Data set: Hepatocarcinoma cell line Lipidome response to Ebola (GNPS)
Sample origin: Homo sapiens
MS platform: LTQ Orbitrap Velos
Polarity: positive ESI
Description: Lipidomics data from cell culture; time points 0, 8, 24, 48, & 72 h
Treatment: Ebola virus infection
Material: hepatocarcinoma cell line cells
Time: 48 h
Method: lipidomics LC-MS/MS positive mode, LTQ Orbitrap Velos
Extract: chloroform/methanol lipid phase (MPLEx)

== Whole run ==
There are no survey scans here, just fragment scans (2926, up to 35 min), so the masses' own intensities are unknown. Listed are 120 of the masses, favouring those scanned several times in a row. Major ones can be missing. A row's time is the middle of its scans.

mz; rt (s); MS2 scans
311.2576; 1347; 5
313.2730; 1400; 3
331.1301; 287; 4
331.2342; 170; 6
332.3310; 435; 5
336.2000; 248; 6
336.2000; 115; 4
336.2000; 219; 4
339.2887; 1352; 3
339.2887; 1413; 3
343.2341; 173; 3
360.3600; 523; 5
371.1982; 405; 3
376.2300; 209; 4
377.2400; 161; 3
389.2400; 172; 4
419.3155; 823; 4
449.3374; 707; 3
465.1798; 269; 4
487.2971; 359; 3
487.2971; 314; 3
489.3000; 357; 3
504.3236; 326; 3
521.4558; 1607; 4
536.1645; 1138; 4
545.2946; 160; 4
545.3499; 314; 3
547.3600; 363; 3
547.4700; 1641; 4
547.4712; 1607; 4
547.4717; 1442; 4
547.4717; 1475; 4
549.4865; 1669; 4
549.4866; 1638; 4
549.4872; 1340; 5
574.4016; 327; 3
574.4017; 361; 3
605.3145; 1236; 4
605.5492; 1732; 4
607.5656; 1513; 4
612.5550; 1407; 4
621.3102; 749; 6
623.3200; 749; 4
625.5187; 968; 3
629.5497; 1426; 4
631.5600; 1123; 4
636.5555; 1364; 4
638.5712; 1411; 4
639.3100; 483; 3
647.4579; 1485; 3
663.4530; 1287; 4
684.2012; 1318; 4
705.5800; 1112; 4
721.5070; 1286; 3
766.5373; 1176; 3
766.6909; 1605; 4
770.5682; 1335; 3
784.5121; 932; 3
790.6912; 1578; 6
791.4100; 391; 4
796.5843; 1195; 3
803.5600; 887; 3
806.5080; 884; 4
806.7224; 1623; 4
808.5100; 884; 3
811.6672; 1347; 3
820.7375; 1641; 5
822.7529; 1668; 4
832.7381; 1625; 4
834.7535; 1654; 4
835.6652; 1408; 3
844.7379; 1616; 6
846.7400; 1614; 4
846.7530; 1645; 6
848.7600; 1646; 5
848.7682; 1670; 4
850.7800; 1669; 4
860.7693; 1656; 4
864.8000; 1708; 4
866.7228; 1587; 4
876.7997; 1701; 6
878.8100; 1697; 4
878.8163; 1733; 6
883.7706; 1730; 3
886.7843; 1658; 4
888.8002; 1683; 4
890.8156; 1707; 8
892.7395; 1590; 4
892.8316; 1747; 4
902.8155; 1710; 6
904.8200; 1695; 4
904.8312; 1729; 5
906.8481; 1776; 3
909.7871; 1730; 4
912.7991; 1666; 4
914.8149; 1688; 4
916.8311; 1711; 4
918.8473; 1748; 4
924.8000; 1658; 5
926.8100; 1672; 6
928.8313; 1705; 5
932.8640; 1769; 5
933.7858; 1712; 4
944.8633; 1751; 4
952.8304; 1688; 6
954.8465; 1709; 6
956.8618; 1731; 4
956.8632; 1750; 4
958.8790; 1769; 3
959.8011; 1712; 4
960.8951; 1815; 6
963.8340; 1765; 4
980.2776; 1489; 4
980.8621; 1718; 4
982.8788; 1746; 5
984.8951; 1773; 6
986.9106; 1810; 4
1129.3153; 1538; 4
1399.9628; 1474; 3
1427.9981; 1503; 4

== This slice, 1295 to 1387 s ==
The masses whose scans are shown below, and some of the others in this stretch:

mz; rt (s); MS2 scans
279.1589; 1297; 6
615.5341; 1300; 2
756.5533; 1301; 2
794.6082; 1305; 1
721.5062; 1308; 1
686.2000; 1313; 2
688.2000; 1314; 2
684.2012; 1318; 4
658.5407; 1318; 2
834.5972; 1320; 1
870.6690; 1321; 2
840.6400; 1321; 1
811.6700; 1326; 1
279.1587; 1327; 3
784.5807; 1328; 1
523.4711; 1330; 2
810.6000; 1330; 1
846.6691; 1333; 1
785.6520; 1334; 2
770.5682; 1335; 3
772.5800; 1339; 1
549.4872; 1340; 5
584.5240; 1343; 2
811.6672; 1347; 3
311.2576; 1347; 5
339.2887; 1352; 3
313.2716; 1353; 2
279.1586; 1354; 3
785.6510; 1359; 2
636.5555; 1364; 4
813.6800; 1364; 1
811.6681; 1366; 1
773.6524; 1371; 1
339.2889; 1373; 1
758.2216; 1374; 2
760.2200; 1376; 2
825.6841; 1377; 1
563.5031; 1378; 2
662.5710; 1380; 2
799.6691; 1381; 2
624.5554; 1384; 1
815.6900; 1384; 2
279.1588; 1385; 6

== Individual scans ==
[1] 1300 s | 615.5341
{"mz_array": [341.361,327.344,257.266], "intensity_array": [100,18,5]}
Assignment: Tentative composition C40H71O4+. A better scan would help confirm this.

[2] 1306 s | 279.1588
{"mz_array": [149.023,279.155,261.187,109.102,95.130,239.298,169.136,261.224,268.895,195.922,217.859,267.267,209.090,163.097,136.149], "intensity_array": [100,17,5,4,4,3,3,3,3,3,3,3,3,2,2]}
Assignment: Ion C16H23O4+, likely [M+H]+ of C16H22O4; structure open. (p = 0.78). Class: Benzene and substituted derivatives. A better scan would help confirm this.
Candidates for C16H22O4 [M+H]+, with the chance of each: Dibutyl phthalate, CCCCOC(=O)c1ccccc1C(=O)OCCCC 0.29 | Diisobutyl phthalate, CC(C)COC(=O)c1ccccc1C(=O)OCC(C)C 0.08 | Octyl hydrogen phthalate, CCCCCCCCOC(=O)c1ccccc1C(=O)O 0.05 | Butyl isobutyl phthalate, CCCCOC(=O)c1ccccc1C(=O)OCC(C)C 0.03 | other 0.55
Annotated peaks: 149.023: C8H5O3+

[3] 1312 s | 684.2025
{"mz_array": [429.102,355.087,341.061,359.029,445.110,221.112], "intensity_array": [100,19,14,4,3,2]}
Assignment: Likely siloxane background ion. A better scan would help confirm this. (p = 0.93)

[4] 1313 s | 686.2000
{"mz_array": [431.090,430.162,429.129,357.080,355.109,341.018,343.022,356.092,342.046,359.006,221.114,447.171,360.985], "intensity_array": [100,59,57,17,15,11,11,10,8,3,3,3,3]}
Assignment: Likely siloxane background ion. A better scan would help confirm this. (p = 0.93)

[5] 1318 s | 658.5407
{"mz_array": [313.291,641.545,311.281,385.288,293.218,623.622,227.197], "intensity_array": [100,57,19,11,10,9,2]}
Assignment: Tentative composition C41H72NO5+. A better scan would help confirm this.

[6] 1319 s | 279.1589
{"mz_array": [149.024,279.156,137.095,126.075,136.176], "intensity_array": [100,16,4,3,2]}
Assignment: Ion C16H23O4+, likely [M+H]+ of C16H22O4; structure open. (p = 0.84). Class: Benzene and substituted derivatives.
Candidates for C16H22O4 [M+H]+, with the chance of each: Dibutyl phthalate, CCCCOC(=O)c1ccccc1C(=O)OCCCC 0.32 | Diisobutyl phthalate, CC(C)COC(=O)c1ccccc1C(=O)OCC(C)C 0.08 | Octyl hydrogen phthalate, CCCCCCCCOC(=O)c1ccccc1C(=O)O 0.06 | other 0.54
Annotated peaks: 279.156: precursor | 149.024: C8H5O3+

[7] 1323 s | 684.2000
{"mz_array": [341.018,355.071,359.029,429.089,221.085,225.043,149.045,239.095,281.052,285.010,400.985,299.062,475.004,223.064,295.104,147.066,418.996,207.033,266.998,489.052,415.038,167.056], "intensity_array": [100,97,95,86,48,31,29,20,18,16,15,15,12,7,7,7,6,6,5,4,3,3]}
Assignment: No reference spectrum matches. No formula scored well. Low-mass fragments fit 149.045 C5H9O5+, 147.066 C6H11O4+.

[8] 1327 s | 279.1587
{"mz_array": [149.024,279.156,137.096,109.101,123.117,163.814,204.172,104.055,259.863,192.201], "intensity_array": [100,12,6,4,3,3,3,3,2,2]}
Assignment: Tentatively Dibutyl phthalate, CCCCOC(=O)c1ccccc1C(=O)OCCCC or a related isomer (C16H22O4, [M+H]+). (p = 0.51).
Annotated peaks: 279.156: precursor | 149.024: C8H5O3+ | 137.096: C9H13O+ | 109.101: C8H13+

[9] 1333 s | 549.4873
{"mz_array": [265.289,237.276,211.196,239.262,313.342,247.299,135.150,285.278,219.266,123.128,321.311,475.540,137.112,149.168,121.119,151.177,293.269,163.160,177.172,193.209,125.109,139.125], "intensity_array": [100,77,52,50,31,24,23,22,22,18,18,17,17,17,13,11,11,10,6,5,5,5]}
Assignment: Tentative composition C35H65O4+.

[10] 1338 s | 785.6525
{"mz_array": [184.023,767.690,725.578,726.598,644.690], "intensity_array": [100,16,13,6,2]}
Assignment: Tentative composition C45H90N2O6P+.

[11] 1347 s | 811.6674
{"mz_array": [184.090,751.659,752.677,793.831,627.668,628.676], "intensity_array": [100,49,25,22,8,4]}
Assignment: Likely the lipid SM 42:3;O2 (C47H91N2O6P, [M+H]+). A better scan would help confirm this. (p = 0.75).
Annotated peaks: 628.676: C44H86N+

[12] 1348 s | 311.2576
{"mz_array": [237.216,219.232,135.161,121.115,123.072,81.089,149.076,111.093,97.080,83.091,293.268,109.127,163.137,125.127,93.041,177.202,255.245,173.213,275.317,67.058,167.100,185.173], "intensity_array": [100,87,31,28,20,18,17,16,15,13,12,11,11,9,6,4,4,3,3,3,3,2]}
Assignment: Composition C19H35O3+; not identified further. A better scan would help confirm this. Some main peaks are unassigned, so the spectrum may be mixed.

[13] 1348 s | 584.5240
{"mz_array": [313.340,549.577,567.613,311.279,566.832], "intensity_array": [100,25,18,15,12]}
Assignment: Tentative composition C35H70NO5+. Some main peaks are unassigned, so the spectrum may be mixed.

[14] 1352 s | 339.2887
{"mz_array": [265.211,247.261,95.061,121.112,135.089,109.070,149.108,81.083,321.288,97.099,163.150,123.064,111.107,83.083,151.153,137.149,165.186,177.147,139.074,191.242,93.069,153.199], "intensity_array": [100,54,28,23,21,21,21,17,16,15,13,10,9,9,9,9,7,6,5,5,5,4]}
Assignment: Composition C21H39O3+; not identified further. A better scan would help confirm this. Some main peaks are unassigned, so the spectrum may be mixed.

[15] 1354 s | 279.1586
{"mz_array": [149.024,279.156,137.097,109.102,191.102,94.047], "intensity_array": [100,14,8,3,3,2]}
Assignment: Tentatively Dibutyl phthalate, CCCCOC(=O)c1ccccc1C(=O)OCCCC or a related isomer (C16H22O4, [M+H]+). (p = 0.51).
Annotated peaks: 279.156: precursor | 149.024: C8H5O3+ | 137.097: C9H13O+

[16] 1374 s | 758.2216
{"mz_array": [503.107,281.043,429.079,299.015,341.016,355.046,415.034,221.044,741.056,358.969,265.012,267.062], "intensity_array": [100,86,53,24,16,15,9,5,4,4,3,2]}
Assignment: Likely siloxane background ion. A better scan would help confirm this. (p = 0.93)

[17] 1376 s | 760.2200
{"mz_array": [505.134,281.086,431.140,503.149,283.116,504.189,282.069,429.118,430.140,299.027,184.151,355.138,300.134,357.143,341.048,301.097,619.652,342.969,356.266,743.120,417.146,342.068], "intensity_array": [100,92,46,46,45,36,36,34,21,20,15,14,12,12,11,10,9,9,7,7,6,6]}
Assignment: Likely siloxane background ion. A better scan would help confirm this. (p = 0.93)

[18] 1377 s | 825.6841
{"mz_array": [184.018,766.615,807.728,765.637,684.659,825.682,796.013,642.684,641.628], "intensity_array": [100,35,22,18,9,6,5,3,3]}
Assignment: Tentative composition C48H94N2O6P+. A better scan would help confirm this.

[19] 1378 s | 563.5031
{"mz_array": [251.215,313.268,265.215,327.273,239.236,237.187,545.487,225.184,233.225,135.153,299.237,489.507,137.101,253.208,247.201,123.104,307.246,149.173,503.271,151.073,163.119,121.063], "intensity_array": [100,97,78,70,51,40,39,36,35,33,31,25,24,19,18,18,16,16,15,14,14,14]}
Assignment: Tentative composition C36H67O4+.

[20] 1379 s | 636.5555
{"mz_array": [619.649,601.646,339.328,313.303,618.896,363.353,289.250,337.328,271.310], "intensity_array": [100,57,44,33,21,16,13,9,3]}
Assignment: Tentative composition C39H74NO5+. A better scan would help confirm this. Some main peaks are unassigned, so the spectrum may be mixed.

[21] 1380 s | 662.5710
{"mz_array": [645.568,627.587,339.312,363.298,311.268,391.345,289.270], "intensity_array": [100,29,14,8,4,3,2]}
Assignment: Tentative composition C41H76NO5+.

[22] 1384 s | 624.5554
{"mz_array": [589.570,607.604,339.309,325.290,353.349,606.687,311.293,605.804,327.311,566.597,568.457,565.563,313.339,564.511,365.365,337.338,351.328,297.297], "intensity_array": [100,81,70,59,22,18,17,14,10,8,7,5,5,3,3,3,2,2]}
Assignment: Tentative composition C38H74NO5+. Some main peaks are unassigned, so the spectrum may be mixed.

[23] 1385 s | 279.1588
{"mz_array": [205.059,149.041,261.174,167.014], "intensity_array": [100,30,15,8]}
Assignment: Composition C16H23O4+; not identified further. A better scan would help confirm this. Some main peaks are unassigned, so the spectrum may be mixed.

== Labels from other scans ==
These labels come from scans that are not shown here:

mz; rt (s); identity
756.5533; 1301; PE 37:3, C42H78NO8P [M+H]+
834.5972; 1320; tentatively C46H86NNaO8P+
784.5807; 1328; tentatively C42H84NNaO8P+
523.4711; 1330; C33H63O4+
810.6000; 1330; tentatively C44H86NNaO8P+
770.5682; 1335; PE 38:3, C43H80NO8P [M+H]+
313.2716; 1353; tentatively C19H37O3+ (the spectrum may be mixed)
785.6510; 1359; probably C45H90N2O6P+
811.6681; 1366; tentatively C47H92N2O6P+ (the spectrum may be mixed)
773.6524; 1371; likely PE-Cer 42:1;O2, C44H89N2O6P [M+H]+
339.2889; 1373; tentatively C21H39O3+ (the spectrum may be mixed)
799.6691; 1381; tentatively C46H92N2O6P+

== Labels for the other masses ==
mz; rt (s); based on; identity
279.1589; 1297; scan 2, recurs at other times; probably C16H22O4 [M+H]+ (perhaps background, or a peak's tail)
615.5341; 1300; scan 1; tentatively C40H71O4+
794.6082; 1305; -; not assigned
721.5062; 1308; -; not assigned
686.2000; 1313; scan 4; probably a siloxane background ion
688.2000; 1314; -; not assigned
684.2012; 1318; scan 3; probably a siloxane background ion
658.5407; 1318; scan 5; tentatively C41H72NO5+
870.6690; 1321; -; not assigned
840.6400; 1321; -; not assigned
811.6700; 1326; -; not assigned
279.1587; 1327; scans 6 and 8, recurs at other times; tentatively Dibutyl phthalate or an isomer, C16H22O4 [M+H]+, usually a lab contaminant (perhaps background, or a peak's tail)
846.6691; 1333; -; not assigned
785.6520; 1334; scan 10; tentatively C45H90N2O6P+
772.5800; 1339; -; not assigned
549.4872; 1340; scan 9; tentatively C35H65O4+
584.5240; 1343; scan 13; tentatively C35H70NO5+ (the spectrum may be mixed)
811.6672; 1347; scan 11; likely SM 42:3;O2, C47H91N2O6P [M+H]+
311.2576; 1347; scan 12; probably C19H35O3+ (the spectrum may be mixed)
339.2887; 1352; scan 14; probably C21H39O3+ (the spectrum may be mixed)
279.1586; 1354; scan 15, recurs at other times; tentatively Dibutyl phthalate or an isomer, C16H22O4 [M+H]+, usually a lab contaminant (perhaps background, or a peak's tail)
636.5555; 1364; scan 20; tentatively C39H74NO5+ (the spectrum may be mixed)
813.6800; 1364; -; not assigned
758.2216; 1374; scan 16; probably a siloxane background ion
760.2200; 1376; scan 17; probably a siloxane background ion
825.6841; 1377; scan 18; tentatively C48H94N2O6P+
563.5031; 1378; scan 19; tentatively C36H67O4+
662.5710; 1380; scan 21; tentatively C41H76NO5+
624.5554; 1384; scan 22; tentatively C38H74NO5+ (the spectrum may be mixed)
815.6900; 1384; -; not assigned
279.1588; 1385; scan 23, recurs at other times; probably C16H23O4+ (the spectrum may be mixed) (perhaps background, or a peak's tail)